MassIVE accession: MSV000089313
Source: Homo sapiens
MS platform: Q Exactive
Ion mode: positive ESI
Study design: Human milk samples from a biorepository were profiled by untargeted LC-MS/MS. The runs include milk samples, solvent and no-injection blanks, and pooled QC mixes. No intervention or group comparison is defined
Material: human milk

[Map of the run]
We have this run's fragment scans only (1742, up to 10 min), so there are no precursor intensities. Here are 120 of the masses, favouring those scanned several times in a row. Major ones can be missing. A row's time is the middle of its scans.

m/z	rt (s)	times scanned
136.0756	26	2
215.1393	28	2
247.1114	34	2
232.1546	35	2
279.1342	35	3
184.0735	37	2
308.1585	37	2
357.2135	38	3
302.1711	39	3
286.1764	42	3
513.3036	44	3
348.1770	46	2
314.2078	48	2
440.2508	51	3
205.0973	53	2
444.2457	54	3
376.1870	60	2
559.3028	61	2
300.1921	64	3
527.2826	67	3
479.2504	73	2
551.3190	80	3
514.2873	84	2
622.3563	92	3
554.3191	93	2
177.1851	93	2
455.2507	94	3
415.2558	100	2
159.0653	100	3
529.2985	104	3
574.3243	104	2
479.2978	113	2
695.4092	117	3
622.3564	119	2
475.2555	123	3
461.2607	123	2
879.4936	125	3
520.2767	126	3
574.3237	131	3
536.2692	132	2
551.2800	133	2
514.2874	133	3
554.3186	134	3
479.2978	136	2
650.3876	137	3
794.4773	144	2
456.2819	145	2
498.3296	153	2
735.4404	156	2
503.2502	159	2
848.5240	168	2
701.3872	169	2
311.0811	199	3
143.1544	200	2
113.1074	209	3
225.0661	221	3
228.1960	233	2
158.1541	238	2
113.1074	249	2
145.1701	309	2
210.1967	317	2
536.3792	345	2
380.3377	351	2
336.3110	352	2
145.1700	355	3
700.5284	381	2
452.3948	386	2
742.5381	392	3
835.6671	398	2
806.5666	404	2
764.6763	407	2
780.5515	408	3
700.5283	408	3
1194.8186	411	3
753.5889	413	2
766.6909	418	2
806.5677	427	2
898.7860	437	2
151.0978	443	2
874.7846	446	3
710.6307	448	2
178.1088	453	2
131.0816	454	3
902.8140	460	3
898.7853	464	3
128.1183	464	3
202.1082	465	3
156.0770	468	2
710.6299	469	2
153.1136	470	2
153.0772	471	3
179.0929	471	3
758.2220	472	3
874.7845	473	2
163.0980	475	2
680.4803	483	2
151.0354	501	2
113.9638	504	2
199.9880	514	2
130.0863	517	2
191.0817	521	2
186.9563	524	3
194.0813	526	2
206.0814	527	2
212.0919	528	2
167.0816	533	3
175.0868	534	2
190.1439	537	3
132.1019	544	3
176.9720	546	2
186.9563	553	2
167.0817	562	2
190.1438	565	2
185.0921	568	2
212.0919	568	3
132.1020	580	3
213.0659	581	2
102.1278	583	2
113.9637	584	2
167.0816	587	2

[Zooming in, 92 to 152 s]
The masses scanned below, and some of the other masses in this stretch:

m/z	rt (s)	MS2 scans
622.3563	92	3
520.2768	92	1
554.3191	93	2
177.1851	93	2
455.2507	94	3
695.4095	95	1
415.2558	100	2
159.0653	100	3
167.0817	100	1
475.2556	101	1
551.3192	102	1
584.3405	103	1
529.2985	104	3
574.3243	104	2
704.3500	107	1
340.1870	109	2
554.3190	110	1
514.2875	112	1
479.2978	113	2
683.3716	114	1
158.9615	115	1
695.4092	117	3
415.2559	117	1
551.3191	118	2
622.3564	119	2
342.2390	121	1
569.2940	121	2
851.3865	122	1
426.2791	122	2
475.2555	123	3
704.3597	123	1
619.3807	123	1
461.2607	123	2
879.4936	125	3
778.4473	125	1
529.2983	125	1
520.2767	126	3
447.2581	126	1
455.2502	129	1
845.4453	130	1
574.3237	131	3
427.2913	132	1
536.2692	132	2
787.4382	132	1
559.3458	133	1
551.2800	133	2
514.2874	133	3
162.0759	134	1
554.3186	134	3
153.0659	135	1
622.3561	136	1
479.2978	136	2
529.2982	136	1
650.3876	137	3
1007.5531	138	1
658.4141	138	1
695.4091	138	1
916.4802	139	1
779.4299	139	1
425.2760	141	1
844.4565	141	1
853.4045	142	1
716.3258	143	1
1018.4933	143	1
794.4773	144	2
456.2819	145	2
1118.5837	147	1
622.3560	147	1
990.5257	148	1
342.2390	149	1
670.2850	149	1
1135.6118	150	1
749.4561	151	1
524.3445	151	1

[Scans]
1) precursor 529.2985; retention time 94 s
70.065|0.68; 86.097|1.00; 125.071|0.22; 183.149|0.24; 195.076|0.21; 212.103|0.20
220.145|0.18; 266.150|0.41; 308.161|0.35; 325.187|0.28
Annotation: Likely formula C23H40N6O8 ([M+H]+, ion C23H41N6O8+).
Candidates for C23H40N6O8 [M+H]+, with the chance of each:
- CCC(C)C(NC(=O)C1CCCN1C(=O)C(N)CC(N)=O)C(=O)NC(CO)C(=O)NC(C(=O)O)C(C)C (in silico) (10%)
- something else (90%)
Annotated peaks:
- 70.065 C4H8N+
- 86.097 C5H12N+
- 125.071 C6H9N2O+
- 183.149 C10H19N2O+
- 195.076 C9H11N2O3+
- 212.103 C9H14N3O3+
- 220.145 C12H18N3O+
- 266.150 C13H20N3O3+
- 308.161 C15H22N3O4+

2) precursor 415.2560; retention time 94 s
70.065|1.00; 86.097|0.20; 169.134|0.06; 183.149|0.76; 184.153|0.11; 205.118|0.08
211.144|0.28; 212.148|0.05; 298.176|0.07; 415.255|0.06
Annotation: Likely formula C19H34N4O6 ([M+H]+, ion C19H35N4O6+). Likely class: Polypeptides.
Candidates for C19H34N4O6 [M+H]+, with the chance of each:
- CCC(C)C(NC(=O)C1CCCN1)C(=O)NC(C(=O)NC(CO)C(=O)O)C(C)C (in silico) (12%)
- CC(C)CC(NC(=O)C1CCCN1)C(=O)NC(C(=O)NC(CO)C(=O)O)C(C)C (in silico) (5%)
- something else (83%)
Annotated peaks:
- 70.065 C4H8N+
- 86.097 C5H12N+
- 169.134 C9H17N2O+
- 183.149 C10H19N2O+
- 205.118 C8H17N2O4+
- 211.144 C11H19N2O2+
- 298.176 C14H24N3O4+ loss of C5H11NO2
- 415.255 precursor

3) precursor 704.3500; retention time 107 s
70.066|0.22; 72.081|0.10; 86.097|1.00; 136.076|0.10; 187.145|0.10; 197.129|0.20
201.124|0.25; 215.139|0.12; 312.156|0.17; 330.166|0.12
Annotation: Small ions: 136.076 C8H10NO+, 86.097 C5H12N+, 72.081 C4H10N+, 70.066 C4H8N+. No formula scored well. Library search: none.

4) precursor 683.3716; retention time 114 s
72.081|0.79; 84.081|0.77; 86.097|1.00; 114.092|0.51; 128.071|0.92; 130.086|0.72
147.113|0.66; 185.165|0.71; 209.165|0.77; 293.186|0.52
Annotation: Ranked ion formulas (unconfirmed): C29H55N4O14+, score 0.55. Assuming C29H55N4O14+: fragment formulas: 293.186 C16H25N2O3+, 209.165 C12H21N2O+, 185.165 C10H21N2O+, 147.113 C6H15N2O2+, 130.086 C6H12NO2+, 128.071 C6H10NO2+, 114.092 C6H12NO+, 86.097 C5H12N+, 84.081 C5H10N+, 72.081 C4H10N+. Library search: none.

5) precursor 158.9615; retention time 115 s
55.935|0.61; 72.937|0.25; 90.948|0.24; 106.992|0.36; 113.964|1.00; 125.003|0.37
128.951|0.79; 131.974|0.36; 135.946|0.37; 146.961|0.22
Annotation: Likely salt cluster ion.

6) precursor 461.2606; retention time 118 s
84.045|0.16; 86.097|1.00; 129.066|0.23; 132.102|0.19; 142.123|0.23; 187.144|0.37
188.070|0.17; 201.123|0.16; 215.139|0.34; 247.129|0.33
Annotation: Ion formula probably C20H37N4O8+. This spectrum alone may not be enough to confirm it.
Annotated peaks:
- 84.045 C4H6NO+
- 86.097 C5H12N+
- 129.066 C5H9N2O2+
- 132.102 C6H14NO2+
- 142.123 C8H16NO+
- 187.144 C9H19N2O2+
- 188.070 C11H10NO2+
- 201.123 C9H17N2O3+
- 215.139 C10H19N2O3+
- 247.129 C10H19N2O5+

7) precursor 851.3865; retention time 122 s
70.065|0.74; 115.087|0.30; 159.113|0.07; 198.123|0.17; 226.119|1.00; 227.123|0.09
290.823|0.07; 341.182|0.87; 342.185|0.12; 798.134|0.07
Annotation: Small ions: 159.113 C7H15N2O2+, 115.087 C5H11N2O+, 70.065 C4H8N+. No formula scored well. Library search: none.

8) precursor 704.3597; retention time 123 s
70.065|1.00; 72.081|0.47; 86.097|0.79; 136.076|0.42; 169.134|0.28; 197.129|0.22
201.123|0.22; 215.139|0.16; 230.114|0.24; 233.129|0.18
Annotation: Small ions: 169.134 C9H17N2O+, 136.076 C8H10NO+, 86.097 C5H12N+, 72.081 C4H10N+, 70.065 C4H8N+. Ranked ion formulas (unconfirmed): C32H54N3O14+, score 0.19. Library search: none.

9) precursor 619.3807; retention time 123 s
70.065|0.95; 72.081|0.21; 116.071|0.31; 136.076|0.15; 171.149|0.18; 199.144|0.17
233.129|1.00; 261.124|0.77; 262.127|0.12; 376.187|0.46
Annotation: Small ions: 171.149 C9H19N2O+, 136.076 C8H10NO+, 116.071 C5H10NO2+, 72.081 C4H10N+, 70.065 C4H8N+. No formula scored well. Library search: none.

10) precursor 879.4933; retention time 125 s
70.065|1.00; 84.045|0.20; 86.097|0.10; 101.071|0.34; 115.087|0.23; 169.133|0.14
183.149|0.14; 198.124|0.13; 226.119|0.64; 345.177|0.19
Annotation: Small ions: 169.133 C9H17N2O+, 115.087 C5H11N2O+, 101.071 C4H9N2O+, 86.097 C5H12N+, 84.045 C4H6NO+, 70.065 C4H8N+. No formula scored well. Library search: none.

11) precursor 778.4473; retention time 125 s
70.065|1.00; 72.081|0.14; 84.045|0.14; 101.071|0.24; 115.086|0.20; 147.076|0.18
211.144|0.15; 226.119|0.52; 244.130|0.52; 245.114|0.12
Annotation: Small ions: 147.076 C5H11N2O3+, 115.086 C5H11N2O+, 101.071 C4H9N2O+, 84.045 C4H6NO+, 72.081 C4H10N+, 70.065 C4H8N+. No formula scored well. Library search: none.

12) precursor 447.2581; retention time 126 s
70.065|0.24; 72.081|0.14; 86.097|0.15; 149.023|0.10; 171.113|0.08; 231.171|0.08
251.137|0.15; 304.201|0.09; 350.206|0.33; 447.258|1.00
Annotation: Small ions: 171.113 C8H15N2O2+, 86.097 C5H12N+, 72.081 C4H10N+, 70.065 C4H8N+. No formula scored well. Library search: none.

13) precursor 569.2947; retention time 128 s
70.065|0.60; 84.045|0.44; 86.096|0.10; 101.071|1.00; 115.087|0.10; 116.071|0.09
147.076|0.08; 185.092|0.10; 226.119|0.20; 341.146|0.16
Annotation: Small ions: 147.076 C5H11N2O3+, 116.071 C5H10NO2+, 115.087 C5H11N2O+, 101.071 C4H9N2O+, 86.096 C5H12N+, 84.045 C4H6NO+, 70.065 C4H8N+. Ranked ion formulas (unconfirmed): C28H42N4NaO7+, score 0.10. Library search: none.

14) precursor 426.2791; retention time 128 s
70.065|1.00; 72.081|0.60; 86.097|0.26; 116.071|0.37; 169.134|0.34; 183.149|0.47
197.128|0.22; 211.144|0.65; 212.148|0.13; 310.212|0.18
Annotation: Small ions: 169.134 C9H17N2O+, 116.071 C5H10NO2+, 86.097 C5H12N+, 72.081 C4H10N+, 70.065 C4H8N+. Ranked ion formulas (unconfirmed): C22H40N3O3S+, score 0.48. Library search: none.

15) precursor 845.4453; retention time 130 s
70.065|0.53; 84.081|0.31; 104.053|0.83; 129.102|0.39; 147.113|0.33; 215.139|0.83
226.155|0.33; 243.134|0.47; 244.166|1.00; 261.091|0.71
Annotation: Small ions: 147.113 C6H15N2O2+, 129.102 C6H13N2O+, 84.081 C5H10N+, 70.065 C4H8N+. No formula scored well. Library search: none.

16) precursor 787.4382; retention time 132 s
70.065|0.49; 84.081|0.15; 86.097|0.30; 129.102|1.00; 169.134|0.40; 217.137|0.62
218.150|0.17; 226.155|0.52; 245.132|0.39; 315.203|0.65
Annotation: Small ions: 169.134 C9H17N2O+, 129.102 C6H13N2O+, 86.097 C5H12N+, 84.081 C5H10N+, 70.065 C4H8N+. No formula scored well. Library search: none.

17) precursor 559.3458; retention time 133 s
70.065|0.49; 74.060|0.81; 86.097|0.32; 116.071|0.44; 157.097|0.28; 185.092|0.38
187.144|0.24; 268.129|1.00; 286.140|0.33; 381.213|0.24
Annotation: Ion formula probably C25H47N6O8+.
Annotated peaks:
- 70.065 C4H8N+
- 74.060 C3H8NO+
- 86.097 C5H12N+
- 116.071 C5H10NO2+
- 157.097 C7H13N2O2+
- 185.092 C8H13N2O3+
- 187.144 C9H19N2O2+
- 268.129 C12H18N3O4+
- 286.140 C12H20N3O5+
- 381.213 C18H29N4O5+ loss of C7H18N2O3

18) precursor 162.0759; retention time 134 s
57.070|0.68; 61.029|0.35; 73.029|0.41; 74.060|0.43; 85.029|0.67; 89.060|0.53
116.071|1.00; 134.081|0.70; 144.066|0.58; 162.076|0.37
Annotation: Ion formula C6H12NO4+; adduct and structure open.
Annotated peaks:
- 57.070 C4H9+ loss of C2H3NO4
- 61.029 C2H5O2+ loss of C4H7NO2
- 73.029 C3H5O2+ loss of C3H7NO2
- 74.060 C3H8NO+ loss of C3H4O3
- 85.029 C4H5O2+ loss of C2H7NO2
- 89.060 C4H9O2+ loss of C2H3NO2
- 116.071 C5H10NO2+ loss of CH2O2
- 134.081 C5H12NO3+ loss of CO
- 144.066 C6H10NO3+ loss of H2O
- 162.076 precursor

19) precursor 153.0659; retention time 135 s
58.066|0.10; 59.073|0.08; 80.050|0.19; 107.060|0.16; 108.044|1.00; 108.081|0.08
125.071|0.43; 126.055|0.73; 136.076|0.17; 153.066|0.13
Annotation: Likely formula C7H8N2O2 ([M+H]+, ion C7H9N2O2+).
Annotated peaks:
- 80.050 C5H6N+ loss of C2H3NO2
- 107.060 C6H7N2+ loss of CH2O2
- 108.044 C6H6NO+ loss of CH3NO
- 125.071 C6H9N2O+ loss of CO
- 126.055 C6H8NO2+ loss of HCN
- 153.066 precursor

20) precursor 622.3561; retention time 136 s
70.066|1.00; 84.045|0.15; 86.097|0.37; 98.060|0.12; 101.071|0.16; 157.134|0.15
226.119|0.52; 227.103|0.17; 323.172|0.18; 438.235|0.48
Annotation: Likely formula C29H47N7O8 ([M+H]+, ion C29H48N7O8+).
Annotated peaks:
- 70.066 C4H8N+
- 84.045 C4H6NO+
- 86.097 C5H12N+
- 98.060 C5H8NO+
- 101.071 C4H9N2O+
- 157.134 C8H17N2O+
- 226.119 C10H16N3O3+
- 227.103 C10H15N2O4+
- 323.172 C15H23N4O4+
- 438.235 C20H32N5O6+ loss of C9H16N2O2

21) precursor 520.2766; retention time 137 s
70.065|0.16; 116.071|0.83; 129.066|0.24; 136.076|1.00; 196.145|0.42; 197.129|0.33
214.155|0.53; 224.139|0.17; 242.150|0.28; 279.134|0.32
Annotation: Likely formula C25H37N5O7 ([M+H]+, ion C25H38N5O7+).
Candidates for C25H37N5O7 [M+H]+, with the chance of each:
- CC(C)CC(NC(=O)C(N)CCC(N)=O)C(=O)NC(Cc1ccc(O)cc1)C(=O)N1CCCC1C(=O)O (in silico) (5%)
- CCC(C)C(NC(=O)C(N)CCC(N)=O)C(=O)NC(Cc1ccc(O)cc1)C(=O)N1CCCC1C(=O)O (in silico) (5%)
- something else (90%)
Annotated peaks:
- 70.065 C4H8N+
- 116.071 C5H10NO2+
- 129.066 C5H9N2O2+
- 136.076 C8H10NO+
- 196.145 C10H18N3O+
- 197.129 C10H17N2O2+
- 214.155 C10H20N3O2+
- 224.139 C11H18N3O2+
- 242.150 C11H20N3O3+
- 279.134 C14H19N2O4+

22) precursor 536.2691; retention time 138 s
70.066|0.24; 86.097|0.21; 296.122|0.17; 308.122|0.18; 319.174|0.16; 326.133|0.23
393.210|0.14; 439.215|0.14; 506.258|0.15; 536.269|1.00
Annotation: Likely formula C23H39N5O8 ([M+Na]+, ion C23H39N5NaO8+).
Annotated peaks:
- 70.066 C4H8N+
- 86.097 C5H12N+
- 296.122 C11H19N3NaO5+
- 308.122 C12H19N3NaO5+
- 319.174 C14H24N4NaO3+
- 326.133 C12H21N3NaO6+
- 393.210 C17H30N4NaO5+ loss of C6H9NO3
- 506.258 C22H37N5NaO7+ loss of CH2O
- 536.269 precursor

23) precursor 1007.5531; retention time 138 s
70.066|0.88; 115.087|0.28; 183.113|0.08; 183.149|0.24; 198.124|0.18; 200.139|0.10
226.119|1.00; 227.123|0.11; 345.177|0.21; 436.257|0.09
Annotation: Small ions: 115.087 C5H11N2O+, 70.066 C4H8N+. No formula scored well. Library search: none.

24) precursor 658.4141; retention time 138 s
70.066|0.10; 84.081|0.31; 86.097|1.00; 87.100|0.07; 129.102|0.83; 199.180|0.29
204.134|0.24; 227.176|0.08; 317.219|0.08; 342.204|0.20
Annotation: Small ions: 129.102 C6H13N2O+, 86.097 C5H12N+, 84.081 C5H10N+, 70.066 C4H8N+. Ranked ion formulas (unconfirmed): C30H56N7O9+, score 0.09. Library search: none.

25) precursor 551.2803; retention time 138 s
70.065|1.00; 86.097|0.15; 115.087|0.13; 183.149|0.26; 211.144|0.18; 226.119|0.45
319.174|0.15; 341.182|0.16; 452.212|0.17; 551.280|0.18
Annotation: Likely formula C23H40N6O8 ([M+Na]+, ion C23H40N6NaO8+). Another ion of the same compound would help confirm this.
Annotated peaks:
- 70.065 C4H8N+
- 86.097 C5H12N+
- 115.087 C5H11N2O+
- 183.149 C10H19N2O+
- 211.144 C11H19N2O2+
- 226.119 C10H16N3O3+
- 319.174 C14H24N4NaO3+
- 341.182 C15H25N4O5+
- 452.212 C18H31N5NaO7+ loss of C5H9NO
- 551.280 precursor

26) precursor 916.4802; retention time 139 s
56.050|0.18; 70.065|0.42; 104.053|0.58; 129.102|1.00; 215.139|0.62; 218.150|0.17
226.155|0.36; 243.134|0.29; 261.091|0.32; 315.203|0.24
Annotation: Small ions: 129.102 C6H13N2O+, 70.065 C4H8N+, 56.050 C3H6N+. No formula scored well. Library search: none.

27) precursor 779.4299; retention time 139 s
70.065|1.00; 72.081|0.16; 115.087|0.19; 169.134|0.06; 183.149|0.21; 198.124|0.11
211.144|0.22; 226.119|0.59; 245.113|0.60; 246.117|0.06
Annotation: Small ions: 169.134 C9H17N2O+, 115.087 C5H11N2O+, 72.081 C4H10N+, 70.065 C4H8N+. No formula scored well. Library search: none.

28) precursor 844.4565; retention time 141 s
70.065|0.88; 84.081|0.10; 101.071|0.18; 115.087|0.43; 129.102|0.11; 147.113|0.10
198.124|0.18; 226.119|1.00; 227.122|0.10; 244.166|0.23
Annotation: Small ions: 147.113 C6H15N2O2+, 129.102 C6H13N2O+, 115.087 C5H11N2O+, 101.071 C4H9N2O+, 84.081 C5H10N+, 70.065 C4H8N+. No formula scored well. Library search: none.

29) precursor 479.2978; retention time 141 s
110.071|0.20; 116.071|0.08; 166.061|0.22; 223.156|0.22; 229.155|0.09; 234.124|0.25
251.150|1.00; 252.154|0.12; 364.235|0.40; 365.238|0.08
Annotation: Likely formula C23H38N6O5 ([M+H]+, ion C23H39N6O5+).
Candidates for C23H38N6O5 [M+H]+, with the chance of each:
- CC(C)CC(NC(=O)C1CCCN1C(=O)C(CC(C)C)NC(=O)C(N)Cc1cnc[nH]1)C(=O)O (in silico) (11%)
- something else (89%)
Annotated peaks:
- 110.071 C5H8N3+
- 116.071 C5H10NO2+
- 166.061 C7H8N3O2+
- 223.156 C11H19N4O+
- 229.155 C11H21N2O3+
- 234.124 C12H16N3O2+
- 251.150 C12H19N4O2+
- 364.235 C18H30N5O3+ loss of C5H9NO2

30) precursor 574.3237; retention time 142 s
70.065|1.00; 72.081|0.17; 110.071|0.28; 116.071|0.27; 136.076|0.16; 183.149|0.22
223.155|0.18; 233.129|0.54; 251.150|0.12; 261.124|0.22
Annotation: Likely formula C29H43N5O7 ([M+H]+, ion C29H44N5O7+).
Candidates for C29H43N5O7 [M+H]+, with the chance of each:
- CC(C)C(N)C(=O)NC(C(=O)N1CCCC1C(=O)NC(Cc1ccc(O)cc1)C(=O)N1CCCC1C(=O)O)C(C)C (in silico) (16%)
- something else (84%)
Annotated peaks:
- 70.065 C4H8N+
- 72.081 C4H10N+
- 110.071 C5H8N3+
- 116.071 C5H10NO2+
- 136.076 C8H10NO+
- 183.149 C10H19N2O+
- 223.155 C11H19N4O+
- 233.129 C13H17N2O2+
- 251.150 C12H19N4O2+
- 261.124 C14H17N2O3+

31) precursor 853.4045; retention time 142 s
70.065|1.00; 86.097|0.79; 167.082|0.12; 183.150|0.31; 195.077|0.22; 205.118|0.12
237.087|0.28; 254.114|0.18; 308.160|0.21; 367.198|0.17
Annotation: Small ions: 167.082 C8H11N2O2+, 86.097 C5H12N+, 70.065 C4H8N+. No formula scored well. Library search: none.

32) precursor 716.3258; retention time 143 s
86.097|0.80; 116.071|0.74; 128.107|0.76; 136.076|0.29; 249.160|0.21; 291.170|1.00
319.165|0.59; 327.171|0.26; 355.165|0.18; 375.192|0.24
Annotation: Small ions: 136.076 C8H10NO+, 128.107 C7H14NO+, 116.071 C5H10NO2+, 86.097 C5H12N+. No formula scored well. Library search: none.

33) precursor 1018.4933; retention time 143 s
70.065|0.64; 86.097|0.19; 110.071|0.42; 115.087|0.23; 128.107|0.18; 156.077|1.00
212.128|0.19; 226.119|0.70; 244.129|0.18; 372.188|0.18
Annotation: Small ions: 156.077 C6H10N3O2+, 128.107 C7H14NO+, 115.087 C5H11N2O+, 110.071 C5H8N3+, 86.097 C5H12N+, 70.065 C4H8N+. No formula scored well. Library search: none.

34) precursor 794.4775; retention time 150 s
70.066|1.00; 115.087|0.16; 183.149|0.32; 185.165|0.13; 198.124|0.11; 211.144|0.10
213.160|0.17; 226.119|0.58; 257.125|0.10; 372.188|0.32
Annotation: Tentatively CCC(C)C(NC(=O)C1CCCN1C(=O)C(CC(C)C)NC(=O)C(N)C(C)C)C(=O)N1CCCC1C(=O)NC(CCC(N)=O)C(=O)NC(CCC(N)=O)C(=O)O or a related isomer (C37H63N9O10, [M+H]+).
Annotated peaks:
- 70.066 C4H8N+
- 115.087 C5H11N2O+
- 183.149 C10H19N2O+
- 185.165 C10H21N2O+
- 198.124 C9H16N3O2+
- 211.144 C11H19N2O2+
- 213.160 C11H21N2O2+
- 226.119 C10H16N3O3+
- 257.125 C10H17N4O4+
- 372.188 C15H26N5O6+

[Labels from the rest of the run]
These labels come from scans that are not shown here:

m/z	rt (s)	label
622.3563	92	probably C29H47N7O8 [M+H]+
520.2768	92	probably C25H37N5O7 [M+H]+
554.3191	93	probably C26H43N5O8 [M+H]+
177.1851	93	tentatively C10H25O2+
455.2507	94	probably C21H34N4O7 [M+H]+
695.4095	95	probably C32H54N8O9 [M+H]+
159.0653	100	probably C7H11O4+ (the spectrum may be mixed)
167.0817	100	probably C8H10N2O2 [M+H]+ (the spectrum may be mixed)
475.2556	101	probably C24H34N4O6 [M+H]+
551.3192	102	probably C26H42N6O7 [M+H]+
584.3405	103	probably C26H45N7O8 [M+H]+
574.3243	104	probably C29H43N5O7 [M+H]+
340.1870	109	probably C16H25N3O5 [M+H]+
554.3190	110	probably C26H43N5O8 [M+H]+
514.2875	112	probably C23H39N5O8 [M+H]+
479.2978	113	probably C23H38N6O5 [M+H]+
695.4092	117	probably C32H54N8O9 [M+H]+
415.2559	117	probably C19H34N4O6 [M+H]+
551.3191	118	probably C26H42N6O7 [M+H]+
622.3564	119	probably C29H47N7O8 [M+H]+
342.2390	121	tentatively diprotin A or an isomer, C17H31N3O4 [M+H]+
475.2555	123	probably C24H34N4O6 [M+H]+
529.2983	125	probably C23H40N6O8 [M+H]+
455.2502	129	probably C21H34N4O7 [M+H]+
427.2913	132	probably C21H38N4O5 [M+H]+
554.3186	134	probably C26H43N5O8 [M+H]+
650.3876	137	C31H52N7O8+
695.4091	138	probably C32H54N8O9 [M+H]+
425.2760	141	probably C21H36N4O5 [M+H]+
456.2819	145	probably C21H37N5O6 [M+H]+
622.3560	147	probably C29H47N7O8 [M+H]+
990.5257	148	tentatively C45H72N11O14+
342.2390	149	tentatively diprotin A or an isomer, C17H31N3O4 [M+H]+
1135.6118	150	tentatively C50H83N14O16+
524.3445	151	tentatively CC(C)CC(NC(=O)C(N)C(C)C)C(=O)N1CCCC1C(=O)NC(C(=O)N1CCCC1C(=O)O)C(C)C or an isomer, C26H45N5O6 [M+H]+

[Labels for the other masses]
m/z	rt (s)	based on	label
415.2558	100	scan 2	probably C19H34N4O6 [M+H]+
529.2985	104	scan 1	probably C23H40N6O8 [M+H]+
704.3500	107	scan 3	unlabelled
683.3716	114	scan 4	unlabelled
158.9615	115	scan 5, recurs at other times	probably a salt cluster ion (perhaps background, or a peak's tail)
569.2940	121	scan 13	unlabelled
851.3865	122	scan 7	unlabelled
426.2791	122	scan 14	unlabelled
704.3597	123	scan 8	unlabelled
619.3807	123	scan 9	unlabelled
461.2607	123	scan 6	tentatively C20H37N4O8+
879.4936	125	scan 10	unlabelled
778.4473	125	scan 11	unlabelled
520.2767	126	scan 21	probably C25H37N5O7 [M+H]+
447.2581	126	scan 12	unlabelled
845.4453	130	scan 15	unlabelled
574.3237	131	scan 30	probably C29H43N5O7 [M+H]+
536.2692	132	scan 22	probably C23H39N5O8 [M+Na]+
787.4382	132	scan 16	unlabelled
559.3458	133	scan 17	tentatively C25H47N6O8+
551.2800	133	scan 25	probably C23H40N6O8 [M+Na]+
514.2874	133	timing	probably [M+H]+ of the molecule that gives 536.2692 (C23H39N5O8)
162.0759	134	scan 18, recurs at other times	C6H12NO4+ (perhaps background, or a peak's tail)
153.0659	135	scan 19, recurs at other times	probably C7H8N2O2 [M+H]+ (perhaps background, or a peak's tail)
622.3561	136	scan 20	probably C29H47N7O8 [M+H]+
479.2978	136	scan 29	probably C23H38N6O5 [M+H]+
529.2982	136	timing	probably [M+H]+ of the molecule that gives 551.2800 (C23H40N6O8)
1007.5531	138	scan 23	unlabelled
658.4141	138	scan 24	unlabelled
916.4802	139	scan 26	unlabelled
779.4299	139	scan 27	unlabelled
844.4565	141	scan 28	unlabelled
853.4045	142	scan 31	unlabelled
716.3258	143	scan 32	unlabelled
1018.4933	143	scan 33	unlabelled
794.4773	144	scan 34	tentatively CCC(C)C(NC(=O)C1CCCN1C(=O)C(CC(C)C)NC(=O)C(N)C(C)C)C(=O)N1CCCC1C(=O)NC(CCC(N)=O)C(=O)NC(CCC(N)=O)C(=O)O or an isomer, C37H63N9O10 [M+H]+
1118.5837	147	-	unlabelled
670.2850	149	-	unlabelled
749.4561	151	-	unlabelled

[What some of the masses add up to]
- At 132 s, 2 masses probably come from one molecule, C23H39N5O8: 536.2692 [M+Na]+ and 514.2874 [M+H]+.
- At 133 s, 2 masses probably come from one molecule, C23H40N6O8: 551.2800 [M+Na]+ and 529.2982 [M+H]+.